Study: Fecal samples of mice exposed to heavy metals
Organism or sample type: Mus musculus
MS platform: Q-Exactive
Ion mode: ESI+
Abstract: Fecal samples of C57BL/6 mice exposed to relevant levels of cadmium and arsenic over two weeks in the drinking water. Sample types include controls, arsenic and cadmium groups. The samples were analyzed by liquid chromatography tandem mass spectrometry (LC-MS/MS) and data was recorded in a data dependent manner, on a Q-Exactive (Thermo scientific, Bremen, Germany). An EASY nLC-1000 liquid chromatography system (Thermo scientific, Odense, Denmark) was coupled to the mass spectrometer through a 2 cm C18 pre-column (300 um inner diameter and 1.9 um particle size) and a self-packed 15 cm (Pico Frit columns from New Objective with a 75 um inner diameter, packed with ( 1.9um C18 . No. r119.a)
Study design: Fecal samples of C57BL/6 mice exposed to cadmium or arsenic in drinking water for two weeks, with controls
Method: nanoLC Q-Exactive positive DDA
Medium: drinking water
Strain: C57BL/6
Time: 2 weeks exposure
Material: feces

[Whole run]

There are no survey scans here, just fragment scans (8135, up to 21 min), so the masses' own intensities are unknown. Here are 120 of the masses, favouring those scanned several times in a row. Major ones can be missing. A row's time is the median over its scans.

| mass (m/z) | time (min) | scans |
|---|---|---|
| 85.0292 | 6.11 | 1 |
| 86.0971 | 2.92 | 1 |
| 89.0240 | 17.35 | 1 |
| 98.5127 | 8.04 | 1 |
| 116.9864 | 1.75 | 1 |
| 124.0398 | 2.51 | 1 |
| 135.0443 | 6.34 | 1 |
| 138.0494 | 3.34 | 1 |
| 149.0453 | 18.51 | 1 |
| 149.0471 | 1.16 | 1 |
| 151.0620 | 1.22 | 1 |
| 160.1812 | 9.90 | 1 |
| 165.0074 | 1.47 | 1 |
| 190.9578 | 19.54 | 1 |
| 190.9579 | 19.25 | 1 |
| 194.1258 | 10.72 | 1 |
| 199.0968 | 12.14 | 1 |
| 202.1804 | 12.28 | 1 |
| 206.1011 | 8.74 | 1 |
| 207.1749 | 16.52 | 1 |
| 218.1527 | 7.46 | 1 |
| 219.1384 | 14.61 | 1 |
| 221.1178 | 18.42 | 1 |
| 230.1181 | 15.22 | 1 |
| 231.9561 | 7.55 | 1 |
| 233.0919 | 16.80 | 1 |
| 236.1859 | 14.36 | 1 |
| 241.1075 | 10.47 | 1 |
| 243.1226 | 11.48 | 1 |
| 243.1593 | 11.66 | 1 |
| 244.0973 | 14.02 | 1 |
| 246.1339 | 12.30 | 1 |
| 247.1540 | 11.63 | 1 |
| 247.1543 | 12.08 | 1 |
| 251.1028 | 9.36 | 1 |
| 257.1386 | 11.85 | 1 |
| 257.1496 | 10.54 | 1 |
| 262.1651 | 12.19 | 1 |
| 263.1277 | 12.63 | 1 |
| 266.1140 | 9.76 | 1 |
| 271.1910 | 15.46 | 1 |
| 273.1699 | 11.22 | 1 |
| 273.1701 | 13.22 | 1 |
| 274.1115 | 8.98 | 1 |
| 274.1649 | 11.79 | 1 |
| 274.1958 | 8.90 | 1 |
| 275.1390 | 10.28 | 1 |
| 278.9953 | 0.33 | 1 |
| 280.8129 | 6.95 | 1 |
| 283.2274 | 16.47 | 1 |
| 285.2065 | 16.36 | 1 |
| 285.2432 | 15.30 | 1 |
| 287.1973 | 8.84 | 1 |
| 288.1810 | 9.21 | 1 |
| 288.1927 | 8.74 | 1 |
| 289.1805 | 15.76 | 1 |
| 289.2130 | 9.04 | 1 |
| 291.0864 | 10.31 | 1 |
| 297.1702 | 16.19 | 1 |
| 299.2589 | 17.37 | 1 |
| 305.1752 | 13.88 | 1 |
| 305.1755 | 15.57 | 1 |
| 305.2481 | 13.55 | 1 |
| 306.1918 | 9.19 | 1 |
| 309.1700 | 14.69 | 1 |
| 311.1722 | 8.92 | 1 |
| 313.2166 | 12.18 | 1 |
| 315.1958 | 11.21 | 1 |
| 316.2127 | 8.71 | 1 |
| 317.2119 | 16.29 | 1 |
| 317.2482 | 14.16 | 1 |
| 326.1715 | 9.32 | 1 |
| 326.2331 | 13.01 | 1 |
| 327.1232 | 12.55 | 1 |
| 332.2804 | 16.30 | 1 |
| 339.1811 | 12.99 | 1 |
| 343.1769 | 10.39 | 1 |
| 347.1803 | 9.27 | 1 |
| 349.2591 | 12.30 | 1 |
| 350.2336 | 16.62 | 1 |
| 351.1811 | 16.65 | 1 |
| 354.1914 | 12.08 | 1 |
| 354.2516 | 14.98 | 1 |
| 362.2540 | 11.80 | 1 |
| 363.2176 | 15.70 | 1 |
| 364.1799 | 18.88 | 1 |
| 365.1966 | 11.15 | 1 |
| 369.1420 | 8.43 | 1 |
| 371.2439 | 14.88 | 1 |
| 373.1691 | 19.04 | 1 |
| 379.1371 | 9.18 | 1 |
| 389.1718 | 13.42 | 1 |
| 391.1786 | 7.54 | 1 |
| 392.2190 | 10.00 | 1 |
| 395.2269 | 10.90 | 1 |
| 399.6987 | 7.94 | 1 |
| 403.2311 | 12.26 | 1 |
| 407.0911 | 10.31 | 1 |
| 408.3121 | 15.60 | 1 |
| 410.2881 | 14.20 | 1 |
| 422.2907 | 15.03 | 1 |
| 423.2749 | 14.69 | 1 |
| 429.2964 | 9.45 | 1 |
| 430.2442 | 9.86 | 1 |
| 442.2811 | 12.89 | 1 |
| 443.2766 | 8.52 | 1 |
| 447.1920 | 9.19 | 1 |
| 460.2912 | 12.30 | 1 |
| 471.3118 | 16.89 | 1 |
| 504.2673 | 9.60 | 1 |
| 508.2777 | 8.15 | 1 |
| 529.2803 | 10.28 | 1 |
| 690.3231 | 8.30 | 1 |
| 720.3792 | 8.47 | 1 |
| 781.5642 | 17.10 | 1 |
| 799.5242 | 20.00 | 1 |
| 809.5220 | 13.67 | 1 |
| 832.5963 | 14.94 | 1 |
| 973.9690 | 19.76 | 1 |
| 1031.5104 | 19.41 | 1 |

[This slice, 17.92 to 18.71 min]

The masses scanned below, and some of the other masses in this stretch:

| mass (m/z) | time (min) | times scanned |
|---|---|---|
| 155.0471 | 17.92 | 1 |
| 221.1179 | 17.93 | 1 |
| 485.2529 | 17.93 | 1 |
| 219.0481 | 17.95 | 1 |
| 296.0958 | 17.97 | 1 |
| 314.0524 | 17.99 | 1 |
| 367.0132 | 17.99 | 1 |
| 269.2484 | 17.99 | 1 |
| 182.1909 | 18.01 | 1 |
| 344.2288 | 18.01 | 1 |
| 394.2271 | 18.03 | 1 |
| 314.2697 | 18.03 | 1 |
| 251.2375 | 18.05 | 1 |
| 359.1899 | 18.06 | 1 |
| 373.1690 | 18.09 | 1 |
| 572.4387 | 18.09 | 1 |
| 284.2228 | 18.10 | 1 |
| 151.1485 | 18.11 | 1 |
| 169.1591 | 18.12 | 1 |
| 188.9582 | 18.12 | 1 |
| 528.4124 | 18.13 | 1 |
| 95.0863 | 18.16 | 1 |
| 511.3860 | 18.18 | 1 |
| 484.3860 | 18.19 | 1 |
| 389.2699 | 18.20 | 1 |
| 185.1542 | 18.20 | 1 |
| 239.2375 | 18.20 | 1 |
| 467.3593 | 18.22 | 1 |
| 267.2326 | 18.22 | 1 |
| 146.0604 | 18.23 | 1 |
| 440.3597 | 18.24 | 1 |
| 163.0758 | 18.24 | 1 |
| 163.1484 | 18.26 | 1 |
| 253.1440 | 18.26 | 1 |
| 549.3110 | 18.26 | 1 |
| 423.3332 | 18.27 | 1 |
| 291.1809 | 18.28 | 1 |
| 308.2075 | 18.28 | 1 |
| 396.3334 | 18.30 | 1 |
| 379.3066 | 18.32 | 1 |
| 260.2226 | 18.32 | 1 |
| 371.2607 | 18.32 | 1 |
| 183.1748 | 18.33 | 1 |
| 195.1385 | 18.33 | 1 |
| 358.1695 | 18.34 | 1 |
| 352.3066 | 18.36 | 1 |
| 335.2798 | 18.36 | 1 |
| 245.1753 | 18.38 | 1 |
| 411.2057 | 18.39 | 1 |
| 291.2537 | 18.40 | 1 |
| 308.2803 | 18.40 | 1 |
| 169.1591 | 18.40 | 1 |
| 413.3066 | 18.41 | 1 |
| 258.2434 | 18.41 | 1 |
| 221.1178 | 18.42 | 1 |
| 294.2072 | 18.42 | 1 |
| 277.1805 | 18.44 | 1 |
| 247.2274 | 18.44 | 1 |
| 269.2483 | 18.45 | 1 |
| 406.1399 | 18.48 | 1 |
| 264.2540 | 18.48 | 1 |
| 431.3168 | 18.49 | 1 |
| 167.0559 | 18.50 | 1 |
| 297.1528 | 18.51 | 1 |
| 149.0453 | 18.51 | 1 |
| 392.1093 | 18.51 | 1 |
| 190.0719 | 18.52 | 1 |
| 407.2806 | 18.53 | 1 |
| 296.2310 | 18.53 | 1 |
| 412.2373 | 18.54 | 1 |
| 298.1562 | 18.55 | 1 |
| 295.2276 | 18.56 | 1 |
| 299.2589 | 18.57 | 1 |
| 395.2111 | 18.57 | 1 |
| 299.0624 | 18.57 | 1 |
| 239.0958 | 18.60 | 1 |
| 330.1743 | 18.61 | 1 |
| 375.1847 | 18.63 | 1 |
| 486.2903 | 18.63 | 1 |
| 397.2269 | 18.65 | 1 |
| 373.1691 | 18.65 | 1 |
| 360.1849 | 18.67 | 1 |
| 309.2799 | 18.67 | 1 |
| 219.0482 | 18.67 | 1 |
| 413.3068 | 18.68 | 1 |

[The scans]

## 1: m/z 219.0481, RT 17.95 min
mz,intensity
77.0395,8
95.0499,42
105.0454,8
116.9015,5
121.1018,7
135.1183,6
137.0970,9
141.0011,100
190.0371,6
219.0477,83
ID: Ion C12H11O2S+, likely [M+H]+ of C12H10O2S; structure open.
Annotated peaks: 219.0477 C12H11O2S+ precursor; 141.0011 C6H5O2S+ (C6H6 lost); 95.0499 C6H7O+; 77.0395 C6H5+
Ranked candidates for C12H10O2S [M+H]+: Diphenylsulfone, O=S(=O)(c1ccccc1)c1ccccc1, p=0.44; other, p=0.56

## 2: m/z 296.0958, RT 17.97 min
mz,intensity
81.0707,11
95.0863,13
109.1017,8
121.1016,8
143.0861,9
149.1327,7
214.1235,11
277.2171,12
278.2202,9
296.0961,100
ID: Small ions: 149.1327 C11H17+, 143.0861 C11H11+, 121.1016 C9H13+, 109.1017 C8H13+, 95.0863 C7H11+, 81.0707 C6H9+.

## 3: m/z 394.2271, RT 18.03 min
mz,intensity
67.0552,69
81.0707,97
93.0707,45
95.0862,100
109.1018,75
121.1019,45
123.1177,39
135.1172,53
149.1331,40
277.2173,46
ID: Ion formula C18H36NO6S+; adduct and structure open.
Annotated peaks: 149.1331 C11H17+; 135.1172 C10H15+; 123.1177 C9H15+; 121.1019 C9H13+; 109.1018 C8H13+; 95.0862 C7H11+; 93.0707 C7H9+; 81.0707 C6H9+; 67.0552 C5H7+

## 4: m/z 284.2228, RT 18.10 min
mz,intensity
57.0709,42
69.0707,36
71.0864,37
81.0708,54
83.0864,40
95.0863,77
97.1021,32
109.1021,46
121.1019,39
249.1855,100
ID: Ion C16H30NO3+, likely [M+NH4]+ of C16H26O3; structure open.
Annotated peaks: 249.1855 C16H25O2+ (H2O + NH3 lost); 121.1019 C9H13+; 109.1021 C8H13+; 97.1021 C7H13+; 95.0863 C7H11+; 83.0864 C6H11+; 81.0708 C6H9+; 71.0864 C5H11+; 69.0707 C5H9+; 57.0709 C4H9+

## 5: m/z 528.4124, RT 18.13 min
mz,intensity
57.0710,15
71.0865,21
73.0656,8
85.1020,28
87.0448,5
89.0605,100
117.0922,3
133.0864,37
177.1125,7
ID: [M+NH4]+ of C26H54O9; probably CCCCCCCCCCOCCOCCOCCOCCOCCOCCOCCOCCO or a near isomer.
Annotated peaks: 177.1125 C8H17O4+; 133.0864 C6H13O3+; 89.0605 C4H9O2+; 87.0448 C4H7O2+; 85.1020 C6H13+; 73.0656 C4H9O+; 71.0865 C5H11+; 57.0710 C4H9+

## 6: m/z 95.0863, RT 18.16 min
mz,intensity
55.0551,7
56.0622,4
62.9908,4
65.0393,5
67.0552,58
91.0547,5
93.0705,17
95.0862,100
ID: Ion formula C7H11+; adduct and structure open.
Annotated peaks: 95.0862 C7H11+ precursor; 67.0552 C5H7+ (C2H4 lost); 65.0393 C5H5+ (C2H6 lost); 55.0551 C4H7+ (C3H4 lost)

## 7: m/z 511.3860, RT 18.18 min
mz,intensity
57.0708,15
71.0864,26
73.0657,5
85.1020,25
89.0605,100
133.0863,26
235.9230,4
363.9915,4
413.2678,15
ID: Elutes with scan 5, and the two masses fit one molecule, C26H54O9, as [M+NH4]+ there and [M+H]+ here. [M+H]+ of C26H54O9; a weak lead is CCCCCCCCCCOCCOCCOCCOCCOCCOCCOCCOCCO or something close to it.
Annotated peaks: 133.0863 C6H13O3+; 89.0605 C4H9O2+; 85.1020 C6H13+; 73.0657 C4H9O+; 71.0864 C5H11+; 57.0708 C4H9+
Ranked candidates for C26H54O9 [M+H]+: CCCCCCCCCCOCCOCCOCCOCCOCCOCCOCCOCCO, p=0.36; other, p=0.64

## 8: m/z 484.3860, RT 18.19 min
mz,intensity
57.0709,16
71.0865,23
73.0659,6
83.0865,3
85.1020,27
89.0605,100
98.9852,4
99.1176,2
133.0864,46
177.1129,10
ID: [M+NH4]+ of C24H50O8; a weak lead is CCCCCCCCCCOCCOCCOCCOCCOCCOCCOCCO or something close to it.
Annotated peaks: 177.1129 C8H17O4+; 133.0864 C6H13O3+; 89.0605 C4H9O2+; 85.1020 C6H13+; 73.0659 C4H9O+; 71.0865 C5H11+; 57.0709 C4H9+

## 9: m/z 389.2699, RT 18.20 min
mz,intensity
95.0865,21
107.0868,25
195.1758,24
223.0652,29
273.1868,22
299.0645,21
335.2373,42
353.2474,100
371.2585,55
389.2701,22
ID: Ion formula C24H37O4+; adduct and structure open.
Annotated peaks: 389.2701 C24H37O4+ precursor; 371.2585 C24H35O3+ (H2O lost); 335.2373 C24H31O+ (3 H2O lost); 273.1868 C18H25O2+; 195.1758 C13H23O+; 107.0868 C8H11+; 95.0865 C7H11+
Ranked candidates: 3,12-Diketocholanic acid, CC(CCC(=O)O)C1CCC2C3CCC4CC(=O)CCC4(C)C3CC(=O)C12C as [M+H]+, p=0.17; 7-Ketodeoxycholic acid, CC(CCC(=O)O)C1CCC2C3C(=O)CC4CC(O)CCC4(C)C3CC(O)C12C as [M+H-H2O]+, p=0.11; 3beta-Hydroxy-7-oxochol-5-en-24-oic Acid, CC(CCC(=O)O)C1CCC2C3C(=O)C=C4CC(O)CCC4(C)C3CCC12C as [M+H]+, p=0.10; 3,6-Diketocholanic acid, CC(CCC(=O)O)C1CCC2C3CC(=O)C4CC(=O)CCC4(C)C3CCC12C as [M+H]+, p=0.05; other, p=0.57

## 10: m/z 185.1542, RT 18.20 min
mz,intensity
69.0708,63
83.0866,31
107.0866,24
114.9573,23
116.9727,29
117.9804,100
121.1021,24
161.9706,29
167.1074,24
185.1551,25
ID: Ion C11H21O2+, likely [M+H]+ of C11H20O2; structure open.
Annotated peaks: 185.1551 C11H21O2+ precursor; 121.1021 C9H13+; 107.0866 C8H11+; 83.0866 C6H11+; 69.0708 C5H9+

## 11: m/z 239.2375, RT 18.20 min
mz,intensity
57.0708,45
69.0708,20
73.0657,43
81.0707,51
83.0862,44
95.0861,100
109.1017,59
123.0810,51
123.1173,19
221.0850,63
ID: Ion C16H31O+, likely [M+H]+ of C16H30O; structure open.
Annotated peaks: 123.1173 C9H15+; 109.1017 C8H13+; 95.0861 C7H11+; 83.0862 C6H11+; 81.0707 C6H9+; 73.0657 C4H9O+; 69.0708 C5H9+; 57.0708 C4H9+

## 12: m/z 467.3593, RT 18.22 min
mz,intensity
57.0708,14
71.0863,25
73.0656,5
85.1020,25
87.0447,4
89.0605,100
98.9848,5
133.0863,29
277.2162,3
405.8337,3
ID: Appears at about the same time as scan 8, and the two masses fit one molecule, C24H50O8, as [M+NH4]+ there and [M+H]+ here. [M+H]+ of C24H50O8; a weak lead is CCCCCCCCCCOCCOCCOCCOCCOCCOCCOCCO or something close to it.
Annotated peaks: 133.0863 C6H13O3+; 89.0605 C4H9O2+; 87.0447 C4H7O2+; 85.1020 C6H13+; 73.0656 C4H9O+; 71.0863 C5H11+; 57.0708 C4H9+
Ranked candidates for C24H50O8 [M+H]+: CCCCCCCCCCOCCOCCOCCOCCOCCOCCOCCO, p=0.34; other, p=0.66

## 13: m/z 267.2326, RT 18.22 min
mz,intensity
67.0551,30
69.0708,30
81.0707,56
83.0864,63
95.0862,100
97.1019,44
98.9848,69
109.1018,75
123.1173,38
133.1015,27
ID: Ion C17H31O2+, likely [M+H]+ of C17H30O2; structure open.
Annotated peaks: 133.1015 C10H13+; 123.1173 C9H15+; 109.1018 C8H13+; 97.1019 C7H13+; 95.0862 C7H11+; 83.0864 C6H11+; 81.0707 C6H9+; 69.0708 C5H9+; 67.0551 C5H7+

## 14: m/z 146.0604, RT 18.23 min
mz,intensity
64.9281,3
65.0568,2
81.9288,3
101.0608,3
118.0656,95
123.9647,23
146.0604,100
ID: Ion formula C9H8NO+; adduct and structure open. This scan alone may not settle the call.
Annotated peaks: 146.0604 C9H8NO+ precursor; 118.0656 C8H8N+ (CO lost)

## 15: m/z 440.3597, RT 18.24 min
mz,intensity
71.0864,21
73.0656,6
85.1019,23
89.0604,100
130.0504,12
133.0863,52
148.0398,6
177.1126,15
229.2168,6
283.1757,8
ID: [M+NH4]+ of C22H46O7; a weak lead is CCCCCCCCCCOCCOCCOCCOCCOCCOCCO or something close to it.
Annotated peaks: 283.1757 C12H27O7+; 229.2168 C14H29O2+; 177.1126 C8H17O4+; 133.0863 C6H13O3+; 89.0604 C4H9O2+; 85.1019 C6H13+; 73.0656 C4H9O+; 71.0864 C5H11+

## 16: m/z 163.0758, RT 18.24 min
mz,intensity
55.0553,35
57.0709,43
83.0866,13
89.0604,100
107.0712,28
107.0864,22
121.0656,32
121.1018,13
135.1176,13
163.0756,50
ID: Ion formula C10H11O2+; adduct and structure open.

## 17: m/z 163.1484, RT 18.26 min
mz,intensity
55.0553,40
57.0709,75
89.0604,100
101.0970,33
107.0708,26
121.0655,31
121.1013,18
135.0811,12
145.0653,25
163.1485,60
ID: Tentative composition C12H19+. Possibly formed in the source.

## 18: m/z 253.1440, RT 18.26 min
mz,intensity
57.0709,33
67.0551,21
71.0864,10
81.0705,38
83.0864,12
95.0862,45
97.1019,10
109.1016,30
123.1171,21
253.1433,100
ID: Tentative composition C14H21O4+.
Annotated peaks: 253.1433 C14H21O4+ precursor; 123.1171 C9H15+; 109.1016 C8H13+; 97.1019 C7H13+; 95.0862 C7H11+; 83.0864 C6H11+; 81.0705 C6H9+; 71.0864 C5H11+; 67.0551 C5H7+; 57.0709 C4H9+

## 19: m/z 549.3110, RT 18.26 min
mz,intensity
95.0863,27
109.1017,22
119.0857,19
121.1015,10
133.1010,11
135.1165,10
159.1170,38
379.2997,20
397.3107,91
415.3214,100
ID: Tentative composition C27H49O9S+.

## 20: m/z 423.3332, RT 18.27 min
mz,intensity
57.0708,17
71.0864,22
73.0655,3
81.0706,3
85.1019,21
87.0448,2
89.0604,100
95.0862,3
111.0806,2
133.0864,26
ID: Elutes with scan 15, and together they fit one molecule, C22H46O7, as [M+NH4]+ there and [M+H]+ here. [M+H]+ of C22H46O7; a weak lead is CCCCCCCCCCOCCOCCOCCOCCOCCOCCO or something close to it. Class: Organooxygen compounds.
Annotated peaks: 133.0864 C6H13O3+; 89.0604 C4H9O2+; 85.1019 C6H13+; 71.0864 C5H11+; 57.0708 C4H9+

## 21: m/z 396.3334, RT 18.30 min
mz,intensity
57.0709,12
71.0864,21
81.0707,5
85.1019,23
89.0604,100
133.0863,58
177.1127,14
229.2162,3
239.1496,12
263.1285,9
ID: [M+NH4]+ of C20H42O6; a weak lead is 2-[2-[2-[2-(2-decoxyethoxy)ethoxy]ethoxy]ethoxy]ethanol, CCCCCCCCCCOCCOCCOCCOCCOCCO or something close to it.
Annotated peaks: 239.1496 C10H23O6+; 177.1127 C8H17O4+; 133.0863 C6H13O3+; 89.0604 C4H9O2+; 85.1019 C6H13+; 81.0707 C6H9+; 71.0864 C5H11+; 57.0709 C4H9+

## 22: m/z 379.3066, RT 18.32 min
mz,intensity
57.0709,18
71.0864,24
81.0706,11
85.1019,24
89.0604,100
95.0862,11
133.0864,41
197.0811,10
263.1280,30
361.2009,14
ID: Elutes with scan 21, and together they fit one molecule, C20H42O6, as [M+NH4]+ there and [M+H]+ here. The ion is then C20H43O6+.
Annotated peaks: 133.0864 C6H13O3+; 95.0862 C7H11+; 89.0604 C4H9O2+; 85.1019 C6H13+; 81.0706 C6H9+; 71.0864 C5H11+; 57.0709 C4H9+
Ranked candidates for C20H42O6 [M+H]+: 2-[2-[2-[2-(2-decoxyethoxy)ethoxy]ethoxy]ethoxy]ethanol, CCCCCCCCCCOCCOCCOCCOCCOCCO, p=0.38; other, p=0.62

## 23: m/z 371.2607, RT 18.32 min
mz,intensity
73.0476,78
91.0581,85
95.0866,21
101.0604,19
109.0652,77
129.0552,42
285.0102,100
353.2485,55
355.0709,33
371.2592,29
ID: Tentative composition C24H35O3+. This scan alone may not settle the call.

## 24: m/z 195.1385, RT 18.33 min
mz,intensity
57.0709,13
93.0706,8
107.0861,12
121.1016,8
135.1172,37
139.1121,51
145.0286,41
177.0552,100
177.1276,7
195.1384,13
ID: Ion C12H19O2+, likely [M+H]+ of C12H18O2; structure open.

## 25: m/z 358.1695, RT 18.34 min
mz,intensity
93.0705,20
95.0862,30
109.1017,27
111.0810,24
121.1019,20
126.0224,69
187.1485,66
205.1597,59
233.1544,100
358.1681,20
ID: Tentative composition C17H28NO5S+.
Annotated peaks: 358.1681 C17H28NO5S+ precursor; 233.1544 C15H21O2+; 205.1597 C14H21O+; 187.1485 C14H19+; 126.0224 C2H8NO3S+; 121.1019 C9H13+; 111.0810 C7H11O+; 109.1017 C8H13+; 95.0862 C7H11+; 93.0705 C7H9+

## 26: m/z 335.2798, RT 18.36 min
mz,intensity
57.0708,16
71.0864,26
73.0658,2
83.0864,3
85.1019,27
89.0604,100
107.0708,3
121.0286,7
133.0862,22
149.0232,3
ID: [M+H]+ of C18H38O5; a weak lead is 2-[2-[2-(2-decoxyethoxy)ethoxy]ethoxy]ethanol, CCCCCCCCCCOCCOCCOCCOCCO or something close to it.
Annotated peaks: 85.1019 C6H13+; 71.0864 C5H11+; 57.0708 C4H9+

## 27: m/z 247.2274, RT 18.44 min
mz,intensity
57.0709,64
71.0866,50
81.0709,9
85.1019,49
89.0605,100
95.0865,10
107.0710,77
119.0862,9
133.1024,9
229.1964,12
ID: [M+H]+ of C14H30O3; a weak lead is 2-(2-decoxyethoxy)ethanol, CCCCCCCCCCOCCOCCO or something close to it.
Annotated peaks: 107.0710 C4H11O3+; 95.0865 C7H11+; 85.1019 C6H13+; 81.0709 C6H9+; 71.0866 C5H11+; 57.0709 C4H9+

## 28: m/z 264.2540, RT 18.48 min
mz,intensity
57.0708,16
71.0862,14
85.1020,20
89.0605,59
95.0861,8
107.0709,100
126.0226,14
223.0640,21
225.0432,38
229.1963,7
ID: Appears at about the same time as scan 27, and together they fit one molecule, C14H30O3, as [M+H]+ there and [M+NH4]+ here. That would make the ion C14H34NO3+.
Annotated peaks: 107.0709 C4H11O3+; 95.0861 C7H11+; 85.1020 C6H13+; 71.0862 C5H11+; 57.0708 C4H9+

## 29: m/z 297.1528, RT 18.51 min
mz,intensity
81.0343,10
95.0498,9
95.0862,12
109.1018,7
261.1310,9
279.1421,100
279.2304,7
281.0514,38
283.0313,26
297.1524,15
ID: Mass differences fit H2O to 279.1421. Small ions: 109.1018 C8H13+, 95.0862 C7H11+, 95.0498 C6H7O+, 81.0343 C5H5O+.

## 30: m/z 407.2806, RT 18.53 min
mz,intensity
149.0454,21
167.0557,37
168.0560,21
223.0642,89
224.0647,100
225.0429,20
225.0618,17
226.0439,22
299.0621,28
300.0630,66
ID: Ion C24H39O5+, likely [M+H]+ of C24H38O5; structure open. Some main peaks are unassigned, so the spectrum may be mixed.

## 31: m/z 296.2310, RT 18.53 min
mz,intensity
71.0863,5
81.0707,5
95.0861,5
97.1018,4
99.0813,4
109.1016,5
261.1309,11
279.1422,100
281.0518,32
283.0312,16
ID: Ion formula C18H31O3+; adduct and structure open. What was isolated is the M+1 isotope of that ion.

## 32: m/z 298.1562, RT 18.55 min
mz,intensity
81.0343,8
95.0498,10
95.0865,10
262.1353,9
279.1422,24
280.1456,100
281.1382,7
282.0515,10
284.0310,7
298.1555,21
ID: Best formula C17H19N3O2 as [M+H]+; not identified further.
Annotated peaks: 298.1555 C17H20N3O2+ precursor; 280.1456 C17H18N3O+ (H2O lost); 262.1353 C17H16N3+ (2 H2O lost); 95.0865 C7H11+; 95.0498 C6H7O+; 81.0343 C5H5O+

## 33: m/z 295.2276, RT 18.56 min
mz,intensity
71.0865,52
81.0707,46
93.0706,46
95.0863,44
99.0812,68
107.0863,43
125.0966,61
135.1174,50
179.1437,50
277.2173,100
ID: Ion C18H31O3+, likely [M+H]+ of C18H30O3; structure open.
Annotated peaks: 277.2173 C18H29O2+ (H2O lost); 179.1437 C12H19O+; 135.1174 C10H15+; 125.0966 C8H13O+; 107.0863 C8H11+; 99.0812 C6H11O+; 95.0863 C7H11+; 93.0706 C7H9+; 81.0707 C6H9+; 71.0865 C5H11+

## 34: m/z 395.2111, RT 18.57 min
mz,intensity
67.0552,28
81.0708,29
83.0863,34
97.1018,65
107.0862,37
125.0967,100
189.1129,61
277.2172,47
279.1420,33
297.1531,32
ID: Tentative composition C18H35O7S+. This ion alone may not settle the call.
Annotated peaks: 297.1531 C16H25O3S+; 279.1420 C16H23O2S+; 189.1129 C9H17O4+; 125.0967 C8H13O+; 107.0862 C8H11+; 97.1018 C7H13+; 83.0863 C6H11+; 81.0708 C6H9+; 67.0552 C5H7+

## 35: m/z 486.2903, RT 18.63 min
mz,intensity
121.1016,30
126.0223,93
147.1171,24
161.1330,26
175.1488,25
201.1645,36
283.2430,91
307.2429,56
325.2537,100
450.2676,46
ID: Level 3: C25H43NO6S | [M+H]+ | C1CC(O)CC2CC(O)C3C(CCC4(C)C(C(C)CC(=O)NCCS(=O)(=O)O)CCC34)C12C or isomer.
Annotated peaks: 450.2676 C25H40NO4S+ (2 H2O lost); 325.2537 C23H33O+; 307.2429 C23H31+; 283.2430 C21H31+; 201.1645 C15H21+; 175.1488 C13H19+; 161.1330 C12H17+; 147.1171 C11H15+; 126.0223 C2H8NO3S+; 121.1016 C9H13+

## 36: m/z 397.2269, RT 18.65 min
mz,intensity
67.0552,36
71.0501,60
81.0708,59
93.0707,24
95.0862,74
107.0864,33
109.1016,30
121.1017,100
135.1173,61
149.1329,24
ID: Small ions: 149.1329 C11H17+, 135.1173 C10H15+, 121.1017 C9H13+, 109.1016 C8H13+, 107.0864 C8H11+, 95.0862 C7H11+, 93.0707 C7H9+, 81.0708 C6H9+, 71.0501 C4H7O+, 67.0552 C5H7+.

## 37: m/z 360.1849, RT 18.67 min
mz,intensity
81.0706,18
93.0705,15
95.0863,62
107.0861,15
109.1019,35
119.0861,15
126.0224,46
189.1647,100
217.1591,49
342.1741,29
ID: Ion C17H30NO5S+, likely [M+H]+ of C17H29NO5S; structure open.
Annotated peaks: 342.1741 C17H28NO4S+ (H2O lost); 217.1591 C15H21O+; 189.1647 C14H21+; 126.0224 C2H8NO3S+; 119.0861 C9H11+; 109.1019 C8H13+; 107.0861 C8H11+; 95.0863 C7H11+; 93.0705 C7H9+; 81.0706 C6H9+

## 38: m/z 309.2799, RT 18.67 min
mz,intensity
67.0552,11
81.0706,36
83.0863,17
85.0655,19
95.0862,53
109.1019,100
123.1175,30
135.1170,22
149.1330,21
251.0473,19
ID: Ion formula C20H37O2+; adduct and structure open.
Annotated peaks: 149.1330 C11H17+; 135.1170 C10H15+; 123.1175 C9H15+; 109.1019 C8H13+; 95.0862 C7H11+; 85.0655 C5H9O+; 83.0863 C6H11+; 81.0706 C6H9+; 67.0552 C5H7+

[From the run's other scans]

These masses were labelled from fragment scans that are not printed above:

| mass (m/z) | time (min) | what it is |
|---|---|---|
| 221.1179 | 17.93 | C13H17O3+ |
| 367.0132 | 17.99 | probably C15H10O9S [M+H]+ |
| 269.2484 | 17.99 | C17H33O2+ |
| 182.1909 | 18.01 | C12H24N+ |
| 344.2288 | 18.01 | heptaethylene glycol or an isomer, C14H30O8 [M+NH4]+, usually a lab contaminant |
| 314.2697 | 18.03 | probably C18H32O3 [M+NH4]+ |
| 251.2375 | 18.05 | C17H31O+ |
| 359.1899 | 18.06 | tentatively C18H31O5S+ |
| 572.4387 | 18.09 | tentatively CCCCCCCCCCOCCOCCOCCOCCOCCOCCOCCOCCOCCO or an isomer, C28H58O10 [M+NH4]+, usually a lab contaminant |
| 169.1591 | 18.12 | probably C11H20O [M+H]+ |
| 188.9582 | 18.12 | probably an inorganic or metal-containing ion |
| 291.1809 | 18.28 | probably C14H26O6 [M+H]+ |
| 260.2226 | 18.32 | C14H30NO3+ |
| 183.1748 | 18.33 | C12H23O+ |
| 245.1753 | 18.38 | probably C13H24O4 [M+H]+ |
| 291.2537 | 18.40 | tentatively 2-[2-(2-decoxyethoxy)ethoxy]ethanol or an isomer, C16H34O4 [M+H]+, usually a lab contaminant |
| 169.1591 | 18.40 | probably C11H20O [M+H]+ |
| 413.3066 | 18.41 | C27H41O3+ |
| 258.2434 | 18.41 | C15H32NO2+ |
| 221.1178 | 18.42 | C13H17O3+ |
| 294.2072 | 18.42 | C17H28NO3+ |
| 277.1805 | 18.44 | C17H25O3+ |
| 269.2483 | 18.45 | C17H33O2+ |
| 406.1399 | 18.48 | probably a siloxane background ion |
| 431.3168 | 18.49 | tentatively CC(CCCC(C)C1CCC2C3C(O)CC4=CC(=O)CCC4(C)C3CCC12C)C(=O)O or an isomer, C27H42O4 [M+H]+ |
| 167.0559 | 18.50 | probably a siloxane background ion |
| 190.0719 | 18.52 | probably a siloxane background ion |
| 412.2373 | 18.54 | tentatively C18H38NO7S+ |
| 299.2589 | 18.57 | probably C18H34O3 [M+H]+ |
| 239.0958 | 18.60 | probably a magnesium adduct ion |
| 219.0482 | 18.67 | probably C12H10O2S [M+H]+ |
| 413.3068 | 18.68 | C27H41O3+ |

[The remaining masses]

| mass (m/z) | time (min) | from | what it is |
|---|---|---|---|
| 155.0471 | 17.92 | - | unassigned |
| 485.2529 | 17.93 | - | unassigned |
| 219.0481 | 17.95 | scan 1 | probably C12H10O2S [M+H]+ |
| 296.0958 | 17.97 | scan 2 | unassigned |
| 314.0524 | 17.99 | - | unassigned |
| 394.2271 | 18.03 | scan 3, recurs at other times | C18H36NO6S+ (perhaps background, or a peak's tail) |
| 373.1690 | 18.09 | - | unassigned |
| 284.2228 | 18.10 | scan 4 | probably C16H26O3 [M+NH4]+ |
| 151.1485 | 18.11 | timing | probably [M+H-H2O]+ of the molecule that gives 169.1591 (C11H20O) |
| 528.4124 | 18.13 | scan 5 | likely CCCCCCCCCCOCCOCCOCCOCCOCCOCCOCCOCCO or an isomer, C26H54O9 [M+NH4]+, usually a lab contaminant |
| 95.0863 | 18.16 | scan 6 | C7H11+ |
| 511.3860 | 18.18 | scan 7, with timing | probably [M+H]+ of the molecule that gives 528.4124 (likely CCCCCCCCCCOCCOCCOCCOCCOCCOCCOCCOCCO or an isomer), usually a lab contaminant |
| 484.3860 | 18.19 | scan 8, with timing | probably [M+NH4]+ of the molecule that gives 467.3593 (tentatively CCCCCCCCCCOCCOCCOCCOCCOCCOCCOCCO or an isomer), usually a lab contaminant |
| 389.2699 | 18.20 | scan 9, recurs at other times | C24H37O4+ (perhaps background, or a peak's tail) |
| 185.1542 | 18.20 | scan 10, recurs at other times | probably C11H20O2 [M+H]+ (perhaps background, or a peak's tail) |
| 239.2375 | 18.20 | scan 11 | probably C16H30O [M+H]+ |
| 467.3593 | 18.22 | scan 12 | tentatively CCCCCCCCCCOCCOCCOCCOCCOCCOCCOCCO or an isomer, C24H50O8 [M+H]+, usually a lab contaminant |
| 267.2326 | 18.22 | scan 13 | probably C17H30O2 [M+H]+ |
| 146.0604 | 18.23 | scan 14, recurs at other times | probably C9H8NO+ (perhaps background, or a peak's tail) |
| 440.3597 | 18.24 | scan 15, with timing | probably [M+NH4]+ of the molecule that gives 423.3332 (tentatively CCCCCCCCCCOCCOCCOCCOCCOCCOCCO or an isomer), usually a lab contaminant |
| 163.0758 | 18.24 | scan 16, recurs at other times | probably C10H11O2+ (perhaps background, or a peak's tail) |
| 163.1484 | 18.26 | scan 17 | tentatively C12H19+ |
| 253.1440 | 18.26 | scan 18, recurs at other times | tentatively C14H21O4+ (perhaps background, or a peak's tail) |
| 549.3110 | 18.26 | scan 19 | tentatively C27H49O9S+ |
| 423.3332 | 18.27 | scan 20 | tentatively CCCCCCCCCCOCCOCCOCCOCCOCCOCCO or an isomer, C22H46O7 [M+H]+, usually a lab contaminant |
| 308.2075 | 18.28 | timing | probably [M+NH4]+ of the molecule that gives 291.1809 (C14H26O6) |
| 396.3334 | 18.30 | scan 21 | tentatively 2-[2-[2-[2-(2-decoxyethoxy)ethoxy]ethoxy]ethoxy]ethanol or an isomer, C20H42O6 [M+NH4]+, usually a lab contaminant |
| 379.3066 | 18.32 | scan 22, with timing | probably [M+H]+ of the molecule that gives 396.3334 (C20H42O6), usually a lab contaminant |
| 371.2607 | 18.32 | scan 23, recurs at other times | tentatively C24H35O3+ (perhaps background, or a peak's tail) |
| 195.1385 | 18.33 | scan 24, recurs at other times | probably C12H18O2 [M+H]+ (perhaps background, or a peak's tail) |
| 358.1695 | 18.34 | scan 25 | tentatively C17H28NO5S+ |
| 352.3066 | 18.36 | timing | probably [M+NH4]+ of the molecule that gives 335.2798 (C18H38O5), usually a lab contaminant |
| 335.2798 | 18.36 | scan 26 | tentatively 2-[2-[2-(2-decoxyethoxy)ethoxy]ethoxy]ethanol or an isomer, C18H38O5 [M+H]+, usually a lab contaminant |
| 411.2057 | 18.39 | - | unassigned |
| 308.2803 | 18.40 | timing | probably [M+NH4]+ of the molecule that gives 291.2537 (tentatively 2-[2-(2-decoxyethoxy)ethoxy]ethanol or an isomer), usually a lab contaminant |
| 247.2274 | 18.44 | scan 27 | tentatively 2-(2-decoxyethoxy)ethanol or an isomer, C14H30O3 [M+H]+, usually a lab contaminant |
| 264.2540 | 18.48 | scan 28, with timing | probably [M+NH4]+ of the molecule that gives 247.2274 (tentatively 2-(2-decoxyethoxy)ethanol or an isomer), usually a lab contaminant |
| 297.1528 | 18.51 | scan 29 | unassigned |
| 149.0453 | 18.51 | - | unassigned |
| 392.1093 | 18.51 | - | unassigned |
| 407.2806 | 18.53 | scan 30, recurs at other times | probably C24H38O5 [M+H]+ (the spectrum may be mixed) (perhaps background, or a peak's tail) |
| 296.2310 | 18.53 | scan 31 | perhaps an isotope peak of C18H31O3+ |
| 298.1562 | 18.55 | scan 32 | probably C17H19N3O2 [M+H]+ |
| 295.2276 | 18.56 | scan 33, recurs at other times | probably C18H30O3 [M+H]+ (perhaps background, or a peak's tail) |
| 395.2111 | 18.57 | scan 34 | tentatively C18H35O7S+ |
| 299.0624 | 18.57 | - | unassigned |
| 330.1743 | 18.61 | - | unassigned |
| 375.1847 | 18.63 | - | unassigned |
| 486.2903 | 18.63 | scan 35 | tentatively CC(CC(=O)NCCS(=O)(=O)O)C1CCC2C3C(O)CC4CC(O)CCC4(C)C3CCC12C or an isomer, C25H43NO6S [M+H]+ |
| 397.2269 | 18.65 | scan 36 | unassigned |
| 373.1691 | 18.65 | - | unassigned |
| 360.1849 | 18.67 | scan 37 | probably C17H29NO5S [M+H]+ |
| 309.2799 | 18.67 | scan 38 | C20H37O2+ |

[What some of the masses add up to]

- At 18.12 min, 2 masses probably come from one molecule, C11H20O: 169.1591 [M+H]+ and 151.1485 [M+H-H2O]+.
- At 18.13 min, 2 masses probably come from one molecule, likely CCCCCCCCCCOCCOCCOCCOCCOCCOCCOCCOCCO or an isomer (C26H54O9), usually a lab contaminant: 528.4124 [M+NH4]+ and 511.3860 [M+H]+.
- At 18.22 min, 2 masses probably come from one molecule, tentatively CCCCCCCCCCOCCOCCOCCOCCOCCOCCOCCO or an isomer (C24H50O8), usually a lab contaminant: 467.3593 [M+H]+ and 484.3860 [M+NH4]+.
- At 18.27 min, 2 masses probably come from one molecule, tentatively CCCCCCCCCCOCCOCCOCCOCCOCCOCCO or an isomer (C22H46O7), usually a lab contaminant: 423.3332 [M+H]+ and 440.3597 [M+NH4]+.
- At 18.28 min, 2 masses probably come from one molecule, C14H26O6: 291.1809 [M+H]+ and 308.2075 [M+NH4]+.
- At 18.30 min, 2 masses probably come from one molecule, tentatively 2-[2-[2-[2-(2-decoxyethoxy)ethoxy]ethoxy]ethoxy]ethanol or an isomer (C20H42O6), usually a lab contaminant: 396.3334 [M+NH4]+ and 379.3066 [M+H]+.
- At 18.36 min, 2 masses probably come from one molecule, tentatively 2-[2-[2-(2-decoxyethoxy)ethoxy]ethoxy]ethanol or an isomer (C18H38O5), usually a lab contaminant: 335.2798 [M+H]+ and 352.3066 [M+NH4]+.
- At 18.40 min, 2 masses probably come from one molecule, tentatively 2-[2-(2-decoxyethoxy)ethoxy]ethanol or an isomer (C16H34O4), usually a lab contaminant: 291.2537 [M+H]+ and 308.2803 [M+NH4]+.
- At 18.44 min, 2 masses probably come from one molecule, tentatively 2-(2-decoxyethoxy)ethanol or an isomer (C14H30O3), usually a lab contaminant: 247.2274 [M+H]+ and 264.2540 [M+NH4]+.